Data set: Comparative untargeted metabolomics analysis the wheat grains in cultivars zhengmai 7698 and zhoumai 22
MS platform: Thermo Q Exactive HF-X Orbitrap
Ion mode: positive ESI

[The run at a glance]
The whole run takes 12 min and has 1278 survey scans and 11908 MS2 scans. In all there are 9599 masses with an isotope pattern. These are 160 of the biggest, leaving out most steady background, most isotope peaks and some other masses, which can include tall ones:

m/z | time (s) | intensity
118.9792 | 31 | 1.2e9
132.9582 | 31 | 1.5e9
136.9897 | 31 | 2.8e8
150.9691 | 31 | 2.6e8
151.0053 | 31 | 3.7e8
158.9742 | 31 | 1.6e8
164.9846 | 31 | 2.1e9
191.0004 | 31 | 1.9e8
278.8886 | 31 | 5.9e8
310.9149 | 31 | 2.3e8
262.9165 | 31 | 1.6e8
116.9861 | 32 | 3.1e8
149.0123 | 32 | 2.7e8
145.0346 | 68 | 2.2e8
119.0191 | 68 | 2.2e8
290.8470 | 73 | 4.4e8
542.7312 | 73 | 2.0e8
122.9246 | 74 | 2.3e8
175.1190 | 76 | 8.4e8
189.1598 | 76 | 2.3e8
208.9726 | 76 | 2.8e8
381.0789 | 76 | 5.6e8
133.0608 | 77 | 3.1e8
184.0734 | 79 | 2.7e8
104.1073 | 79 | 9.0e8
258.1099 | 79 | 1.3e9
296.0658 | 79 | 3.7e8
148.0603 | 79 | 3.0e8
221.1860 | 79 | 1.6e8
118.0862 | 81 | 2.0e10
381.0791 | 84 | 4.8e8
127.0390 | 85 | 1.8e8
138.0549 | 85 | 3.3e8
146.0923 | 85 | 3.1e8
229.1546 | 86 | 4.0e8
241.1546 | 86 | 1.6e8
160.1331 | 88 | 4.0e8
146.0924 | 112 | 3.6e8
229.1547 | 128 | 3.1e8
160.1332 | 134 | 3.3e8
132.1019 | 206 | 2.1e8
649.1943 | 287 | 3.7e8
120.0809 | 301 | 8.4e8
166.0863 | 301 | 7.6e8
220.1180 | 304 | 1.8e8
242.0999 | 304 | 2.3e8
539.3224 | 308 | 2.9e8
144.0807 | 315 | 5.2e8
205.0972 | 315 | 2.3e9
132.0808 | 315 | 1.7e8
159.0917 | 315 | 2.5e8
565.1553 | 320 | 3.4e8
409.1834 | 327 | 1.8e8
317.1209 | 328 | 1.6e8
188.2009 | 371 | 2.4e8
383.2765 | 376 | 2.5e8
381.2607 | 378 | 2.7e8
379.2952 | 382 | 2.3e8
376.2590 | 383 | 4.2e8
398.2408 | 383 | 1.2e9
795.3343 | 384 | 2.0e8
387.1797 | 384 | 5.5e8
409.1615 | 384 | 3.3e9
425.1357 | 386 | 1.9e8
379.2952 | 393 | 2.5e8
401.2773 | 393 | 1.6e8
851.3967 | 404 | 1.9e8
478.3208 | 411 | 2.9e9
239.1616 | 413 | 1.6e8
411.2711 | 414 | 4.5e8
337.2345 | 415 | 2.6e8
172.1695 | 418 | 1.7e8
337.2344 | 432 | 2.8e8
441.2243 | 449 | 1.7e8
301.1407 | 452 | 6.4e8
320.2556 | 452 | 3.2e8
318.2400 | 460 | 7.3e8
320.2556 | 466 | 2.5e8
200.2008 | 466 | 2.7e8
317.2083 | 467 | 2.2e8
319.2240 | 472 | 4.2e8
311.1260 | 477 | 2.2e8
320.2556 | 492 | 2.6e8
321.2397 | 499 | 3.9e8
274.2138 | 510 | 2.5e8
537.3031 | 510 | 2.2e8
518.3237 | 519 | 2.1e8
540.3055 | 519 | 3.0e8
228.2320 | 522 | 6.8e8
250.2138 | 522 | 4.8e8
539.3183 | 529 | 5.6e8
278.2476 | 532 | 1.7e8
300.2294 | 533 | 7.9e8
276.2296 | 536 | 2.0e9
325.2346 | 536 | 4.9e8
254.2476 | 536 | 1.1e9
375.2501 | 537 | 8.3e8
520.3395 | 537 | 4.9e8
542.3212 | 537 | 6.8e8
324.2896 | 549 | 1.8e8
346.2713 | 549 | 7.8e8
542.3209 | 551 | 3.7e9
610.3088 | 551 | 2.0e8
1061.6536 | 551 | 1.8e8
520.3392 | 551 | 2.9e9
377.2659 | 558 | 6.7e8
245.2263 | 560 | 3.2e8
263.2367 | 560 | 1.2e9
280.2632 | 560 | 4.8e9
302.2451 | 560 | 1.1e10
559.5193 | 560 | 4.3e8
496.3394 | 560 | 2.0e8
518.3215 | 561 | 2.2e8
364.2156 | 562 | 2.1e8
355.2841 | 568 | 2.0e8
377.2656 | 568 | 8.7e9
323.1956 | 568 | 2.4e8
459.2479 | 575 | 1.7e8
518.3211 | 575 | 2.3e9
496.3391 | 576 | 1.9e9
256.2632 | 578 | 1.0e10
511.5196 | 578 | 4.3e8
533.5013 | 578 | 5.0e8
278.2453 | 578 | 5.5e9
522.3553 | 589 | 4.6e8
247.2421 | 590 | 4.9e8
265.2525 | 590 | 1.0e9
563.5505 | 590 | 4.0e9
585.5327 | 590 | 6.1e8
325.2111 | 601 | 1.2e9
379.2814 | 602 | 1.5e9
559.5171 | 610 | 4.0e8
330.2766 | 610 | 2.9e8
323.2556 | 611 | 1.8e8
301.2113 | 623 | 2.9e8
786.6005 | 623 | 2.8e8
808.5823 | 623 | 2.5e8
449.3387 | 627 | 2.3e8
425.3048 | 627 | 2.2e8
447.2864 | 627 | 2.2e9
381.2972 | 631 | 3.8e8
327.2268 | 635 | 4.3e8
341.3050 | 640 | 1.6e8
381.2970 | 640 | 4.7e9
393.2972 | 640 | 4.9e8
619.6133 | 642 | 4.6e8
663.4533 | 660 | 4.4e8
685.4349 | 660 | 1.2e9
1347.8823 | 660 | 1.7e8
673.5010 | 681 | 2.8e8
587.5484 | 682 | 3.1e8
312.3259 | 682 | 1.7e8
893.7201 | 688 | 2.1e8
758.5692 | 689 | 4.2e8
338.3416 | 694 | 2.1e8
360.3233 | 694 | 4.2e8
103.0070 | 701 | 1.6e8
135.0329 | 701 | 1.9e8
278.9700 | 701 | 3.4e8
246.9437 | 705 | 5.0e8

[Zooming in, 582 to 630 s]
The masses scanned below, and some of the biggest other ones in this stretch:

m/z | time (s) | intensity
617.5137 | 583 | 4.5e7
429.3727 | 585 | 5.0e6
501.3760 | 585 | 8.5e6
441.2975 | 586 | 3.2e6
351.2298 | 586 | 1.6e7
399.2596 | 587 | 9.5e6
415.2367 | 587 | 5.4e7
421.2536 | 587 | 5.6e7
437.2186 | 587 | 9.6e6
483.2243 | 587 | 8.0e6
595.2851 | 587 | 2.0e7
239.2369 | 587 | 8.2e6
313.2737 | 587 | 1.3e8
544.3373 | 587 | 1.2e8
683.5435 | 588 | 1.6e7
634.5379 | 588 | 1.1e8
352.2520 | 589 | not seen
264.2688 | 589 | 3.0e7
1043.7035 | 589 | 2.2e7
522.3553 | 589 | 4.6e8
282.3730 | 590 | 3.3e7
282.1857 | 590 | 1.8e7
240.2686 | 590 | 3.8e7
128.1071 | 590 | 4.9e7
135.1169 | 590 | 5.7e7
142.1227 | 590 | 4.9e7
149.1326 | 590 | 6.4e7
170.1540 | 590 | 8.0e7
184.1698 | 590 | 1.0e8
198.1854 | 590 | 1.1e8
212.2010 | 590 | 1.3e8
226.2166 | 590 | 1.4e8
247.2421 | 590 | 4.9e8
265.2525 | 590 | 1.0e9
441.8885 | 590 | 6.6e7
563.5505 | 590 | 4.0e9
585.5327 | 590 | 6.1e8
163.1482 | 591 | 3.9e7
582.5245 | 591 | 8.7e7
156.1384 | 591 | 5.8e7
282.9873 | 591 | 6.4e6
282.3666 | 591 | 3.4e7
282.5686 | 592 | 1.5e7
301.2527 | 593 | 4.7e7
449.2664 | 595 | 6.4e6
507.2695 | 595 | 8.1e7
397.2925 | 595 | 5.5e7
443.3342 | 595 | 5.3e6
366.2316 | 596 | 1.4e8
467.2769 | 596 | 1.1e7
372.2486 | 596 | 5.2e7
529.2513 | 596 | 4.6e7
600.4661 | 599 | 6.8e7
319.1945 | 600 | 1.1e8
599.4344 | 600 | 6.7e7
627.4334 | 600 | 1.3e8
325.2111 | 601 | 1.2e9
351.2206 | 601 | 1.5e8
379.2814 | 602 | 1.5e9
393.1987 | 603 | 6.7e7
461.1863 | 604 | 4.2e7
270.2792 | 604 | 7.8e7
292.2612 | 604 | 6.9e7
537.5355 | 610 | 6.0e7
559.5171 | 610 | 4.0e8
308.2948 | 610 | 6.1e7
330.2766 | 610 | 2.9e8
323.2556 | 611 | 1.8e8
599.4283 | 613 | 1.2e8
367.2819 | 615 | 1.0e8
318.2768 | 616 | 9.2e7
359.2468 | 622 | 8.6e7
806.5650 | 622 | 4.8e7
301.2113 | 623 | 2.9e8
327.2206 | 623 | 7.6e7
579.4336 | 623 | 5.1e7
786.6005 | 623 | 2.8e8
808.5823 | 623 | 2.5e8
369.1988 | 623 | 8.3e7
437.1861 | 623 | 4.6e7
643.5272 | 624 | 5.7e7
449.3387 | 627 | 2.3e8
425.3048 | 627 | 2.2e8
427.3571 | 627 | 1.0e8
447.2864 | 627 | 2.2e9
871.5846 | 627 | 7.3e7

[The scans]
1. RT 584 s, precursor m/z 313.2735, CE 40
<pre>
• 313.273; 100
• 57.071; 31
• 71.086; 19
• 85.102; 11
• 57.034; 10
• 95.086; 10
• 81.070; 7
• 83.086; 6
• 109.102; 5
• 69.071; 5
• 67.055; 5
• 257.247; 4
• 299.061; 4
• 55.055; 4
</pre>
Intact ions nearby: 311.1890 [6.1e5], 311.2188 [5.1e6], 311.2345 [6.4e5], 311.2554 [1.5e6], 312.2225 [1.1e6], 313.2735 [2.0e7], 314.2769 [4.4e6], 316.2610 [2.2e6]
Ion formula C19H37O3+; adduct and structure open. Likely class: Glycerolipids.
Fragment ions:
- 313.273 C19H37O3+ (precursor)
- 109.102 C8H13+
- 95.086 C7H11+
- 85.102 C6H13+
- 83.086 C6H11+
- 81.070 C6H9+
- 71.086 C5H11+
- 69.071 C5H9+
- 67.055 C5H7+
- 57.071 C4H9+
- 57.034 C3H5O+
- 55.055 C4H7+

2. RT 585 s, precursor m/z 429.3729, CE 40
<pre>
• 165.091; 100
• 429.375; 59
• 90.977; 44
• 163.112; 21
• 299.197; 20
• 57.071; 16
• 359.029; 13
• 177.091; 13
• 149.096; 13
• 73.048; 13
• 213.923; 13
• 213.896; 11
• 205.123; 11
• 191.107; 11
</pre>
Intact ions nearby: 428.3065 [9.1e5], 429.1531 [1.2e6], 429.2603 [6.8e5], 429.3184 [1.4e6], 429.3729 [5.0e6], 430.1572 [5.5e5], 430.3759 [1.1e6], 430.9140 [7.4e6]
Ion formula C29H49O2+; adduct and structure open.
Fragment ions:
- 429.375 C29H49O2+ (precursor)
- 205.123 C13H17O2+
- 191.107 C12H15O2+
- 177.091 C11H13O2+
- 165.091 C10H13O2+
- 163.112 C11H15O+
- 149.096 C10H13O+
- 57.071 C4H9+

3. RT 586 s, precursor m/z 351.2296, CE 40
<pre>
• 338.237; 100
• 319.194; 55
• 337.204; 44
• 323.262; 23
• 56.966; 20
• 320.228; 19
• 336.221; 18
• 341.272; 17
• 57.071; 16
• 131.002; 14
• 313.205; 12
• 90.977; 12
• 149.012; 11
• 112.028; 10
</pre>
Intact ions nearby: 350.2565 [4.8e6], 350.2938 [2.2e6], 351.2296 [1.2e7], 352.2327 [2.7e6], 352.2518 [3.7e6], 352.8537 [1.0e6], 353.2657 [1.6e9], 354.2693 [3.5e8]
By mass alone: 57.071 C4H9+.

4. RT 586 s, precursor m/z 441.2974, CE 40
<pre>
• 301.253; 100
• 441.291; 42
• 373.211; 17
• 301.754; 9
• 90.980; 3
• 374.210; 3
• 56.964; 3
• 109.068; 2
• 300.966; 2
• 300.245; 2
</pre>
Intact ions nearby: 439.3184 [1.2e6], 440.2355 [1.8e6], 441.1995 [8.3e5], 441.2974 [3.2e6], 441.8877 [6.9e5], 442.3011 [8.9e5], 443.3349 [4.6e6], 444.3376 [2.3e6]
Tentative composition C26H42NaO4+.
Fragment ions:
- 301.253 C21H33O+ (C5H9NaO3 lost)

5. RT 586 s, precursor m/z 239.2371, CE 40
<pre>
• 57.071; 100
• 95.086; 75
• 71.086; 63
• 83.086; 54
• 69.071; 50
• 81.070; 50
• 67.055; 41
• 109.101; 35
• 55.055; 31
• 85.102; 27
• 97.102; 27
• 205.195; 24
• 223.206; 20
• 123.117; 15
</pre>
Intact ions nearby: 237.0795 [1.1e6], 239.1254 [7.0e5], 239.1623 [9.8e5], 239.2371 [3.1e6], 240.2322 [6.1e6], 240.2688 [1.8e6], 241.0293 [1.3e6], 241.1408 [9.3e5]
Ion formula C16H31O+; adduct and structure open. Likely class: Fatty Acyls.
Fragment ions:
- 223.206 C15H27O+ (CH4 lost)
- 205.195 C15H25+
- 123.117 C9H15+ (C7H16O lost)
- 109.101 C8H13+ (C8H18O lost)
- 97.102 C7H13+ (C9H18O lost)
- 95.086 C7H11+ (C9H20O lost)
- 85.102 C6H13+ (C10H18O lost)
- 83.086 C6H11+ (C10H20O lost)
- 81.070 C6H9+ (C10H22O lost)
- 71.086 C5H11+ (C11H20O lost)
- 69.071 C5H9+ (C11H22O lost)
- 67.055 C5H7+ (C11H24O lost)
- 57.071 C4H9+ (C12H22O lost)
- 55.055 C4H7+ (C12H24O lost)

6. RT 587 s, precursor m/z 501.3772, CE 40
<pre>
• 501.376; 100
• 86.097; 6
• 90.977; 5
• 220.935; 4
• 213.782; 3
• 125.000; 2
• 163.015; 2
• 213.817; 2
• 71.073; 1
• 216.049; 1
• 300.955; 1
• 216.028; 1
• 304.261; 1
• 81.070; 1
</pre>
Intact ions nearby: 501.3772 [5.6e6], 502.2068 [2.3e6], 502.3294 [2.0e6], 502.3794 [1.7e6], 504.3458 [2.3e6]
By mass alone: 86.097 C5H12N+, 81.070 C6H9+.

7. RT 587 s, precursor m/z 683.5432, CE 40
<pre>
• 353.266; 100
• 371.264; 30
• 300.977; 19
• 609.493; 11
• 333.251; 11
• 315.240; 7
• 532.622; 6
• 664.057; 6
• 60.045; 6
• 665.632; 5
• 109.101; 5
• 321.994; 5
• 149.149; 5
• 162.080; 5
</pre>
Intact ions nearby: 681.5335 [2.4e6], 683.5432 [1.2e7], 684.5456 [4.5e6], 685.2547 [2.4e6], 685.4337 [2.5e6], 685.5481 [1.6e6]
Tentative composition C38H76NaO8+.

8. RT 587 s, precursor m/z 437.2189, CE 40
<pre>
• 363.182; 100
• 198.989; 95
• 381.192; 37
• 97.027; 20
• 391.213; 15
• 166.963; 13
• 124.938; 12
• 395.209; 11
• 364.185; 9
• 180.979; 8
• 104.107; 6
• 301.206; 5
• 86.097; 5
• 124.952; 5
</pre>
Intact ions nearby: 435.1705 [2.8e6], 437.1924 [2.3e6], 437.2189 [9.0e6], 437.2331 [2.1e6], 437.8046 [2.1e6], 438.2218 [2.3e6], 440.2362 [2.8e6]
Mass differences fit C2H2O to 395.209, CH2O2 to 391.213. By mass alone: 104.107 C5H14NO+, 86.097 C5H12N+.

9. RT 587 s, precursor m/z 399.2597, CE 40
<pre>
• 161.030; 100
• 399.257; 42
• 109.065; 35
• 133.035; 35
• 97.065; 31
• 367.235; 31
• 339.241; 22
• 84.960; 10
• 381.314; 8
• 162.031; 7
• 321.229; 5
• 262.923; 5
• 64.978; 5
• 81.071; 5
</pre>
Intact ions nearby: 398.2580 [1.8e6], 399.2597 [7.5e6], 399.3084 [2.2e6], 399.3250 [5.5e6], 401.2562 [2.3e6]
Mass differences fit CH4O to 367.235. By mass alone: 109.065 C7H9O+, 97.065 C6H9O+. The spectrum may be mixed.

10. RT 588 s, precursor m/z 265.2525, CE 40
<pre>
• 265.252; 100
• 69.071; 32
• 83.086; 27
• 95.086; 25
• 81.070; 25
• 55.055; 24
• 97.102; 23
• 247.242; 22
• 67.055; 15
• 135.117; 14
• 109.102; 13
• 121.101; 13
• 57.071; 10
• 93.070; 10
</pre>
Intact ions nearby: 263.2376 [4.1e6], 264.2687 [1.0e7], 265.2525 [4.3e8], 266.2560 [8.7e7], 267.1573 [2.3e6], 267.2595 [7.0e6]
Ion formula C18H33O+; adduct and structure open. Likely class: Fatty Acyls.
Fragment ions:
- 265.252 C18H33O+ (precursor)
- 247.242 C18H31+ (H2O lost)
- 135.117 C10H15+ (C8H18O lost)
- 121.101 C9H13+ (C9H20O lost)
- 109.102 C8H13+ (C10H20O lost)
- 97.102 C7H13+ (C11H20O lost)
- 95.086 C7H11+ (C11H22O lost)
- 93.070 C7H9+ (C11H24O lost)
- 83.086 C6H11+ (C12H22O lost)
- 81.070 C6H9+ (C12H24O lost)
- 69.071 C5H9+ (C13H24O lost)
- 67.055 C5H7+ (C13H26O lost)
- 57.071 C4H9+
- 55.055 C4H7+

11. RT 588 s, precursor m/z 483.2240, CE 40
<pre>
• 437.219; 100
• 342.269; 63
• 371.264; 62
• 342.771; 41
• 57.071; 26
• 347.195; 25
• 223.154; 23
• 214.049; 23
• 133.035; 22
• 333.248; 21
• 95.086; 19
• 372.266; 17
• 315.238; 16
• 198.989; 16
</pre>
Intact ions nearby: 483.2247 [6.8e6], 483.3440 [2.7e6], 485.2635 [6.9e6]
By mass alone: 95.086 C7H11+.

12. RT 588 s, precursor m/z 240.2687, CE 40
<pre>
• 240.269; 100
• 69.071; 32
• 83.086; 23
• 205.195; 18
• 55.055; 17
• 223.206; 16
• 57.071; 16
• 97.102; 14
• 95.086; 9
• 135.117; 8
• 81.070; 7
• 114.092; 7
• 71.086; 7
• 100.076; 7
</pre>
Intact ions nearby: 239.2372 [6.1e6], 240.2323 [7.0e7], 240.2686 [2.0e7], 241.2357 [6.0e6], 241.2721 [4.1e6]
Ion C16H34N+, likely [M+H]+ of C16H33N; structure open. The spectrum may be mixed.
Fragment ions:
- 240.269 C16H34N+ (precursor)
- 97.102 C7H13+ (C9H21N lost)
- 95.086 C7H11+
- 83.086 C6H11+ (C10H23N lost)
- 81.070 C6H9+
- 71.086 C5H11+ (C11H23N lost)
- 69.071 C5H9+ (C11H25N lost)
- 57.071 C4H9+ (C12H25N lost)
- 55.055 C4H7+ (C12H27N lost)

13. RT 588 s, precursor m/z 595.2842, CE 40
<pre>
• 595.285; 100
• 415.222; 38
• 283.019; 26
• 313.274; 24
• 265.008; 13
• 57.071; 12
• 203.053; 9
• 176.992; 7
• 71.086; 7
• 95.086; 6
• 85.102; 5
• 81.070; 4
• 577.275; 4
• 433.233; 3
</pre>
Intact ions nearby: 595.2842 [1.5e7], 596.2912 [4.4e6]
Probably LPI 16:0, C25H49O12P, as [M+Na]+.
Fragment ions:
- 595.285 C25H49NaO12P+ (precursor)
- 577.275 C25H47NaO11P+ (H2O lost)
- 433.233 C19H39NaO7P+ (C6H10O5 lost)
- 415.222 C19H37NaO6P+ (C6H12O6 lost)
- 313.274 C19H37O3+
- 283.019 C6H13NaO9P+
- 265.008 C6H11NaO8P+
- 203.053 C6H12NaO6+
- 176.992 C3H7NaO5P+
- 95.086 C7H11+
- 85.102 C6H13+
- 81.070 C6H9+
- 71.086 C5H11+
- 57.071 C4H9+

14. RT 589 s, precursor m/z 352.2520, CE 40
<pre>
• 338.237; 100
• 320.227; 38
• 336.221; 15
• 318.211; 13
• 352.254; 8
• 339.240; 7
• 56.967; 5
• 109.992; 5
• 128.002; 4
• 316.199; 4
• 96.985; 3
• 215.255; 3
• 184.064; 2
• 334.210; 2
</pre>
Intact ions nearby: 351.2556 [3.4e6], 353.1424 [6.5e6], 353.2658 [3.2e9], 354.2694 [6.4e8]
Mass differences fit CH4O to 320.227. Formula candidates: C17H38NO4S+ 0.70. Top candidate: [M+H]+ of C17H37NO4S. Assuming C17H38NO4S+: fragment formulas: 338.237 C16H36NO4S+, 336.221 C16H34NO4S+, 320.227 C16H34NO3S+, 318.211 C16H32NO3S+, 128.002 CH6NO4S+, 109.992 CH4NO3S+.

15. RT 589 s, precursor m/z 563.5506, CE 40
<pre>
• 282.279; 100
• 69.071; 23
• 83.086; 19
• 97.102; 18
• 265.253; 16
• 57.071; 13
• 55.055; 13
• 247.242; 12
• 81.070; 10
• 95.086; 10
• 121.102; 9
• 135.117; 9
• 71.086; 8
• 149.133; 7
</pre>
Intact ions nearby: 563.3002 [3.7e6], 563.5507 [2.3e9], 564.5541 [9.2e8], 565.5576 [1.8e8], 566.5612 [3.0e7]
Ion formula C36H71N2O2+; adduct and structure open. Likely class: Fatty Acyls.
Fragment ions:
- 282.279 C18H36NO+
- 265.253 C18H33O+
- 149.133 C11H17+
- 135.117 C10H15+
- 121.102 C9H13+
- 97.102 C7H13+
- 95.086 C7H11+
- 83.086 C6H11+
- 81.070 C6H9+
- 71.086 C5H11+
- 69.071 C5H9+
- 57.071 C4H9+
- 55.055 C4H7+

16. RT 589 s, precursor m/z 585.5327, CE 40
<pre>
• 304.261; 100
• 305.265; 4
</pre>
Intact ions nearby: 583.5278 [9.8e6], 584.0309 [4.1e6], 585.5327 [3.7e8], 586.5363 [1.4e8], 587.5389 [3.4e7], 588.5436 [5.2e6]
Tentative composition C36H70N2NaO2+.
Fragment ions:
- 304.261 C18H35NNaO+

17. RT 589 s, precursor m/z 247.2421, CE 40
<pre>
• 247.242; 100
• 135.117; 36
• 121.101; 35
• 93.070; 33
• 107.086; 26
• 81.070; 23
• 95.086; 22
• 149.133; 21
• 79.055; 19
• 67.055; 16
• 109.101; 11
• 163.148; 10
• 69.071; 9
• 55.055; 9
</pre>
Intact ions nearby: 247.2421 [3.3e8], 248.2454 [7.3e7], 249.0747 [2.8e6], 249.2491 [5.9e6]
Appears at about the same time as scan 10, whose fragments include this mass, so it may be a piece broken off in the ion source. Without that clue: Ion formula C18H31+; adduct and structure open.
Fragment ions:
- 247.242 C18H31+ (precursor)
- 163.148 C12H19+ (C6H12 lost)
- 149.133 C11H17+ (C7H14 lost)
- 135.117 C10H15+ (C8H16 lost)
- 121.101 C9H13+ (C9H18 lost)
- 109.101 C8H13+ (C10H18 lost)
- 107.086 C8H11+ (C10H20 lost)
- 95.086 C7H11+ (C11H20 lost)
- 93.070 C7H9+ (C11H22 lost)
- 81.070 C6H9+ (C12H22 lost)
- 79.055 C6H7+ (C12H24 lost)
- 69.071 C5H9+ (C13H22 lost)
- 67.055 C5H7+ (C13H24 lost)
- 55.055 C4H7+ (C14H24 lost)

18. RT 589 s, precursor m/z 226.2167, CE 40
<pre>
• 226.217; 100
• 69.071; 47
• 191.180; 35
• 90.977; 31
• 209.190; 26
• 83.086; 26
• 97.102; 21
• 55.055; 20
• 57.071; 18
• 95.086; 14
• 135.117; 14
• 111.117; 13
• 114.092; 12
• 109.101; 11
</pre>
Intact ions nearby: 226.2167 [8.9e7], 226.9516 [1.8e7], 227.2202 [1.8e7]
Ion formula C14H28NO+; adduct and structure open. Likely class: Fatty Acyls.
Fragment ions:
- 226.217 C14H28NO+ (precursor)
- 209.190 C14H25O+ (NH3 lost)
- 191.180 C14H23+ (H2O + NH3 lost)
- 114.092 C6H12NO+ (C8H16 lost)
- 111.117 C8H15+ (C6H13NO lost)
- 109.101 C8H13+ (C6H15NO lost)
- 97.102 C7H13+ (C7H15NO lost)
- 95.086 C7H11+ (C7H17NO lost)
- 83.086 C6H11+ (C8H17NO lost)
- 69.071 C5H9+ (C9H19NO lost)
- 57.071 C4H9+ (C10H19NO lost)
- 55.055 C4H7+ (C10H21NO lost)

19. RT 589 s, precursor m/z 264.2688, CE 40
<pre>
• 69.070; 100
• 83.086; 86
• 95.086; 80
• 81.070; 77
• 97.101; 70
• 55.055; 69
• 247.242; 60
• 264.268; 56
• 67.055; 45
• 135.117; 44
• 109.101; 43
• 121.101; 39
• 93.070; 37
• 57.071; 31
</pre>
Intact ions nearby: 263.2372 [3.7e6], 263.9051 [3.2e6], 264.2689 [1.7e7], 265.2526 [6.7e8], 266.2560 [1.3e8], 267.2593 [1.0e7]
Ion formula C18H34N+; adduct and structure open.
Fragment ions:
- 264.268 C18H34N+ (precursor)
- 247.242 C18H31+ (NH3 lost)
- 135.117 C10H15+ (C8H19N lost)
- 121.101 C9H13+ (C9H21N lost)
- 109.101 C8H13+ (C10H21N lost)
- 97.101 C7H13+ (C11H21N lost)
- 95.086 C7H11+ (C11H23N lost)
- 93.070 C7H9+ (C11H25N lost)
- 83.086 C6H11+ (C12H23N lost)
- 81.070 C6H9+ (C12H25N lost)
- 69.070 C5H9+ (C13H25N lost)
- 67.055 C5H7+ (C13H27N lost)
- 57.071 C4H9+
- 55.055 C4H7+

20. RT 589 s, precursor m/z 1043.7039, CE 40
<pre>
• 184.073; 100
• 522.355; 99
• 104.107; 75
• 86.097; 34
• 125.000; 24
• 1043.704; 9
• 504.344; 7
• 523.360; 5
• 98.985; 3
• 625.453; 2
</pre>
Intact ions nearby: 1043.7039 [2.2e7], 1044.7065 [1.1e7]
Ion formula C52H105N2O14P2+; adduct and structure open. Likely class: Glycerophospholipids.
Fragment ions:
- 1043.704 C52H105N2O14P2+ (precursor)
- 184.073 C5H15NO4P+
- 125.000 C2H6O4P+
- 104.107 C5H14NO+
- 86.097 C5H12N+

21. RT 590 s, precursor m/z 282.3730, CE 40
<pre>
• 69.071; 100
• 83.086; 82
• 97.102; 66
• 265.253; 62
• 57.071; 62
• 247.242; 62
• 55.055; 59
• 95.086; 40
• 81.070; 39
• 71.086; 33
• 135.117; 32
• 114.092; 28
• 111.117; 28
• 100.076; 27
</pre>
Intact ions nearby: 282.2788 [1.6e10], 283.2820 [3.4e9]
By mass alone: 81.070 C6H9+, 71.086 C5H11+, 69.071 C5H9+, 57.071 C4H9+, 55.055 C4H7+. The spectrum may be mixed.

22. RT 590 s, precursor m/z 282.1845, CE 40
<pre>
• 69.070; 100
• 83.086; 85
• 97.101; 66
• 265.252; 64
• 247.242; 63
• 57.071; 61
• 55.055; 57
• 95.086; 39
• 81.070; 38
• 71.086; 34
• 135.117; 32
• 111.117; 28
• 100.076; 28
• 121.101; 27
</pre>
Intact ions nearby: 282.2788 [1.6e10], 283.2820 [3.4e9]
By mass alone: 135.117 C10H15+, 121.101 C9H13+, 111.117 C8H15+, 100.076 C5H10NO+, 97.101 C7H13+, 95.086 C7H11+, 83.086 C6H11+, 81.070 C6H9+, 71.086 C5H11+, 69.070 C5H9+, 57.071 C4H9+, 55.055 C4H7+. Formula candidates: C19H24NO+ 0.31. The spectrum may be mixed.

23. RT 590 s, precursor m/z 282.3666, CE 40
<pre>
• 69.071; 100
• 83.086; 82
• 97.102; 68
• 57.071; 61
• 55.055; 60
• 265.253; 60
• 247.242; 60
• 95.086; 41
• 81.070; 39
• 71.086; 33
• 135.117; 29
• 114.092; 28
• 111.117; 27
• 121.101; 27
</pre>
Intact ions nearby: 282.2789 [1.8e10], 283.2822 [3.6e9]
By mass alone: 81.070 C6H9+, 71.086 C5H11+, 69.071 C5H9+, 57.071 C4H9+. The spectrum may be mixed.

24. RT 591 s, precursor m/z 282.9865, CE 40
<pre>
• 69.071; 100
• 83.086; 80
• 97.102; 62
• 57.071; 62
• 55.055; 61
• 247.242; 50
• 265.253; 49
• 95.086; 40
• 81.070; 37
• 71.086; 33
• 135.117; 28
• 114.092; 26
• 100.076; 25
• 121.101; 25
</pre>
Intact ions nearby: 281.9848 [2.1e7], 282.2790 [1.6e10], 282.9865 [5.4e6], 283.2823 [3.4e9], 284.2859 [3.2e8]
By mass alone: 81.070 C6H9+, 71.086 C5H11+, 69.071 C5H9+. The spectrum may be mixed.

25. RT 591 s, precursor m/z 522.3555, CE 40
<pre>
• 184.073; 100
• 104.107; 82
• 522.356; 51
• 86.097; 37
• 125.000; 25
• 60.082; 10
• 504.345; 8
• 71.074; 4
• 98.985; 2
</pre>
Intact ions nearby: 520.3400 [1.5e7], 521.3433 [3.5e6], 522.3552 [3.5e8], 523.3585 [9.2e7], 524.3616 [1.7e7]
Lipid: LPC 18:1 (C26H52NO7P, [M+H]+). Double-bond position and branching are not determined.
Fragment ions:
- 522.356 C26H53NO7P+ (precursor)
- 504.345 C26H51NO6P+ (H2O lost)
- 184.073 C5H15NO4P+
- 125.000 C2H6O4P+
- 104.107 C5H14NO+
- 86.097 C5H12N+
- 60.082 C3H10N+

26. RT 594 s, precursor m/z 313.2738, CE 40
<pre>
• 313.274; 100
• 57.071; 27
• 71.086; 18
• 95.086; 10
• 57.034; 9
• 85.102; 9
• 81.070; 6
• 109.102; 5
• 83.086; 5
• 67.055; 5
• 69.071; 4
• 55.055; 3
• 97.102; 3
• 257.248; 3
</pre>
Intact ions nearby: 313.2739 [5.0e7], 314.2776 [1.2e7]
A weak lead: MG 16:0, C19H38O4, [M+H-H2O]+.
Fragment ions:
- 313.274 C19H37O3+ (precursor)
- 257.248 C16H33O2+ (C3H4O lost)
- 109.102 C8H13+
- 97.102 C7H13+
- 95.086 C7H11+
- 85.102 C6H13+
- 83.086 C6H11+
- 81.070 C6H9+
- 71.086 C5H11+
- 69.071 C5H9+
- 67.055 C5H7+
- 57.071 C4H9+
- 57.034 C3H5O+
- 55.055 C4H7+

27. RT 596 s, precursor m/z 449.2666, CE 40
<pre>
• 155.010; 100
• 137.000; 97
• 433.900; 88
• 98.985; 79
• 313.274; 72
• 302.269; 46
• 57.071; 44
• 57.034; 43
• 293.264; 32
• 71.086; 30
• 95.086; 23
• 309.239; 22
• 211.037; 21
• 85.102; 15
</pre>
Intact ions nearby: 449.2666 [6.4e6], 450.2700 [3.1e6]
By mass alone: 95.086 C7H11+, 85.102 C6H13+, 71.086 C5H11+.

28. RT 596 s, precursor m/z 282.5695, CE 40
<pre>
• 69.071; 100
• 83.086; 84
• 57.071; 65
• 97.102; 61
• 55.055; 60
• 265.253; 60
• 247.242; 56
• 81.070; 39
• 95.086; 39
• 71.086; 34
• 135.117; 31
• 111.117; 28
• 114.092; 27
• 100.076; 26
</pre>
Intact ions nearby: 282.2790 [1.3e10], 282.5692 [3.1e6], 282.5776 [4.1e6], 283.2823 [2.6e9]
By mass alone: 81.070 C6H9+, 71.086 C5H11+, 69.071 C5H9+, 57.071 C4H9+. The spectrum may be mixed.

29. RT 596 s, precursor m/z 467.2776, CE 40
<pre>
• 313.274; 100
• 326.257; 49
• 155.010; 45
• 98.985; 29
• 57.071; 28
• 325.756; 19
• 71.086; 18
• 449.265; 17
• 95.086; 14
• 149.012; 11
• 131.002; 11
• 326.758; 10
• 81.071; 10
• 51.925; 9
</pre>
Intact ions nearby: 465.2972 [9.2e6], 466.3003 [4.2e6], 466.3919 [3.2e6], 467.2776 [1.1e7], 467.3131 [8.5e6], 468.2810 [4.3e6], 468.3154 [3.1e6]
Tentative composition C22H44O8P+.
Fragment ions:
- 313.274 C19H37O3+ (C3H7O5P lost)
- 155.010 C3H8O5P+
- 98.985 H4O4P+
- 95.086 C7H11+
- 81.071 C6H9+
- 71.086 C5H11+
- 57.071 C4H9+

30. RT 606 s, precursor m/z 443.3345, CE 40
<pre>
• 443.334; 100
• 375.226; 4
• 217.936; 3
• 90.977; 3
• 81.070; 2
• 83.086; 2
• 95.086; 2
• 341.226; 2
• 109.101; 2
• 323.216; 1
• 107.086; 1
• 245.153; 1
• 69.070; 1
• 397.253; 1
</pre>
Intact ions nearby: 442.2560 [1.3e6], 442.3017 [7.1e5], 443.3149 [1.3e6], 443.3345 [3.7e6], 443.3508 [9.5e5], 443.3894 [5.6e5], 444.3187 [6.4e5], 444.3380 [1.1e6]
By mass alone: 109.101 C8H13+, 107.086 C8H11+, 95.086 C7H11+, 83.086 C6H11+, 81.070 C6H9+, 69.070 C5H9+.

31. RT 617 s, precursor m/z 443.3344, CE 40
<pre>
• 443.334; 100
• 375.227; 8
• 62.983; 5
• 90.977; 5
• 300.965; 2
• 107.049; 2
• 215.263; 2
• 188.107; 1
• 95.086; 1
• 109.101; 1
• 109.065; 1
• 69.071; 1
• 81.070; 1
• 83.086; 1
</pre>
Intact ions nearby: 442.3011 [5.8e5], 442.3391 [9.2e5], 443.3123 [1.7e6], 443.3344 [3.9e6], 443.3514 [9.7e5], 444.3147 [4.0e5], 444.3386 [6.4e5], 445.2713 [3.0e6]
By mass alone: 109.101 C8H13+, 107.049 C7H7O+, 95.086 C7H11+, 83.086 C6H11+, 81.070 C6H9+, 69.071 C5H9+.

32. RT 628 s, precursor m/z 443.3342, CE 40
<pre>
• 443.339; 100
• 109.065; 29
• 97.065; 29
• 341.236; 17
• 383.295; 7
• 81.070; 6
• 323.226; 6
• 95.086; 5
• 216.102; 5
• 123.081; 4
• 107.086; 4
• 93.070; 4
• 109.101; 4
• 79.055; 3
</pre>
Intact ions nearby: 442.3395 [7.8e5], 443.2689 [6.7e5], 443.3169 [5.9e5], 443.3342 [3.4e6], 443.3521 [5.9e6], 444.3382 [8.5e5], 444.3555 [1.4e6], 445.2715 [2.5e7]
By mass alone: 123.081 C8H11O+, 109.101 C8H13+, 109.065 C7H9O+, 107.086 C8H11+, 97.065 C6H9O+, 95.086 C7H11+, 93.070 C7H9+, 81.070 C6H9+, 79.055 C6H7+. The spectrum may be mixed.

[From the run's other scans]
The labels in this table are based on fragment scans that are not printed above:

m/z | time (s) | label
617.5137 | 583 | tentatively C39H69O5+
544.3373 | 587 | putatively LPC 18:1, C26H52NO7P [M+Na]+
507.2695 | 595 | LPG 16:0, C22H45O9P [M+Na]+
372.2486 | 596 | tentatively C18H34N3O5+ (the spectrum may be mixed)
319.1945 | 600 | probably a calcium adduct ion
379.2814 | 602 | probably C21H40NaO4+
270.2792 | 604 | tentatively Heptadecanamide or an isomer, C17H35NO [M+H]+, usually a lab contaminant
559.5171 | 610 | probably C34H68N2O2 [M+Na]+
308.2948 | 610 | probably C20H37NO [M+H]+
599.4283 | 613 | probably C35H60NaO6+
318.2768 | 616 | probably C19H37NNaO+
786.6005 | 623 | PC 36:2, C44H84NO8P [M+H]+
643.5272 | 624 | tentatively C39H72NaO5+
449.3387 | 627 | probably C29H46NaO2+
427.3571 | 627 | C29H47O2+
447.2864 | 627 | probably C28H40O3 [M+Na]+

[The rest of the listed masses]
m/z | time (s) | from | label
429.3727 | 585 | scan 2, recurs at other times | C29H49O2+ (perhaps background, or a peak's tail)
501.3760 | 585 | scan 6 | unassigned
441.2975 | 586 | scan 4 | tentatively C26H42NaO4+
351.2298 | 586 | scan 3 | unassigned
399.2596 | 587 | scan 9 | unassigned
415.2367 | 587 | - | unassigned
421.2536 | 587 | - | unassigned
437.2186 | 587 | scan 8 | unassigned
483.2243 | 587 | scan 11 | unassigned
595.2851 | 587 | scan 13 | likely LPI 16:0, C25H49O12P [M+Na]+
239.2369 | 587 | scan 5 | C16H31O+
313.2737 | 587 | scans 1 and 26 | tentatively MG 16:0, C19H38O4 [M+H-H2O]+
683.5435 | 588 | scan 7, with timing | probably [2M+Na]+ of the molecule that gives 313.2737 (tentatively MG 16:0)
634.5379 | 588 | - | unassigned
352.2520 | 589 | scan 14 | unassigned
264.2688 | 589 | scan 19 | C18H34N+
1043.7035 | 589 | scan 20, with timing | probably [2M+H]+ of the molecule that gives 522.3553 (LPC 18:1)
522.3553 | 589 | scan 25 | LPC 18:1, C26H52NO7P [M+H]+
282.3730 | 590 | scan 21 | unassigned
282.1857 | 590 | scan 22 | unassigned
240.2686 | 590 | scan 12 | probably C16H33N [M+H]+ (the spectrum may be mixed)
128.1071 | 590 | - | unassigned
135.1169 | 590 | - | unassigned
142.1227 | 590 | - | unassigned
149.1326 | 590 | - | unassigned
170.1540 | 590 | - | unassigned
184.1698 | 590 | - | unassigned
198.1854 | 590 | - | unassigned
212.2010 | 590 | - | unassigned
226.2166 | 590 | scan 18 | C14H28NO+
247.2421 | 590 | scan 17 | C18H31+
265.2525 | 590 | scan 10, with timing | C18H33O+, probably an in-source fragment of the molecule that gives 563.5505 (C36H71N2O2+)
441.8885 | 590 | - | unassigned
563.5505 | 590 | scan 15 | C36H71N2O2+
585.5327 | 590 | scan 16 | tentatively C36H70N2NaO2+
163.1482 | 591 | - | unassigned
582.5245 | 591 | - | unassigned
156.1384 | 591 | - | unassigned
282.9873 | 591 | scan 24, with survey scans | probably an isotope peak of 281.9854
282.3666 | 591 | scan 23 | unassigned
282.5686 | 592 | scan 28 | unassigned
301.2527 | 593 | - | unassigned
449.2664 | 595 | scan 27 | unassigned
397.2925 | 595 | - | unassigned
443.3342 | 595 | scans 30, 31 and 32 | unassigned
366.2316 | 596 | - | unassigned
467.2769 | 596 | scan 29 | tentatively C22H44O8P+
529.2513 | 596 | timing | probably [M+2Na-H]+ of the molecule that gives 507.2695 (LPG 16:0)
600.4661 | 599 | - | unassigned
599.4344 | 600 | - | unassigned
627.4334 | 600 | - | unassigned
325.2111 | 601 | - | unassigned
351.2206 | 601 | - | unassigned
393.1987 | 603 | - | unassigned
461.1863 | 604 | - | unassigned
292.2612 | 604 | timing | probably [M+Na]+ of the molecule that gives 270.2792 (tentatively Heptadecanamide or an isomer), usually a lab contaminant
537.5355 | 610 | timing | probably [M+H]+ of the molecule that gives 559.5171 (C34H68N2O2)
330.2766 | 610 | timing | probably [M+Na]+ of the molecule that gives 308.2948 (C20H37NO)
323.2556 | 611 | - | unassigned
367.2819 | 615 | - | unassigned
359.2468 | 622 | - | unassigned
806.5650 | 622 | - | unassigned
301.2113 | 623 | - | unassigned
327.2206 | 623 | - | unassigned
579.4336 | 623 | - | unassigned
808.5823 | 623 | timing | probably [M+Na]+ of the molecule that gives 786.6005 (PC 36:2)
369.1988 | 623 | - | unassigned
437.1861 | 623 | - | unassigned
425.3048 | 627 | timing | probably [M+H]+ of the molecule that gives 447.2864 (C28H40O3)
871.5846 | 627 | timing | probably [2M+Na]+ of the molecule that gives 447.2864 (C28H40O3)

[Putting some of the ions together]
- At 587 s, 2 masses probably come from one molecule, tentatively MG 16:0 (C19H38O4): 313.2737 [M+H-H2O]+ and 683.5435 [2M+Na]+.
- At 589 s, 2 masses probably come from one molecule, LPC 18:1 (C26H52NO7P): 522.3553 [M+H]+ and 1043.7035 [2M+H]+.
- At 595 s, 2 masses probably come from one molecule, LPG 16:0 (C22H45O9P): 507.2695 [M+Na]+ and 529.2513 [M+2Na-H]+.
- At 604 s, 2 masses probably come from one molecule, tentatively Heptadecanamide or an isomer (C17H35NO), usually a lab contaminant: 270.2792 [M+H]+ and 292.2612 [M+Na]+.
- At 610 s, 2 masses probably come from one molecule, C34H68N2O2: 559.5171 [M+Na]+ and 537.5355 [M+H]+.
- At 610 s, 2 masses probably come from one molecule, C20H37NO: 308.2948 [M+H]+ and 330.2766 [M+Na]+.
- At 623 s, 2 masses probably come from one molecule, PC 36:2 (C44H84NO8P): 786.6005 [M+H]+ and 808.5823 [M+Na]+.
- At 627 s, 3 masses probably come from one molecule, C28H40O3: 447.2864 [M+Na]+, 425.3048 [M+H]+ and 871.5846 [2M+Na]+.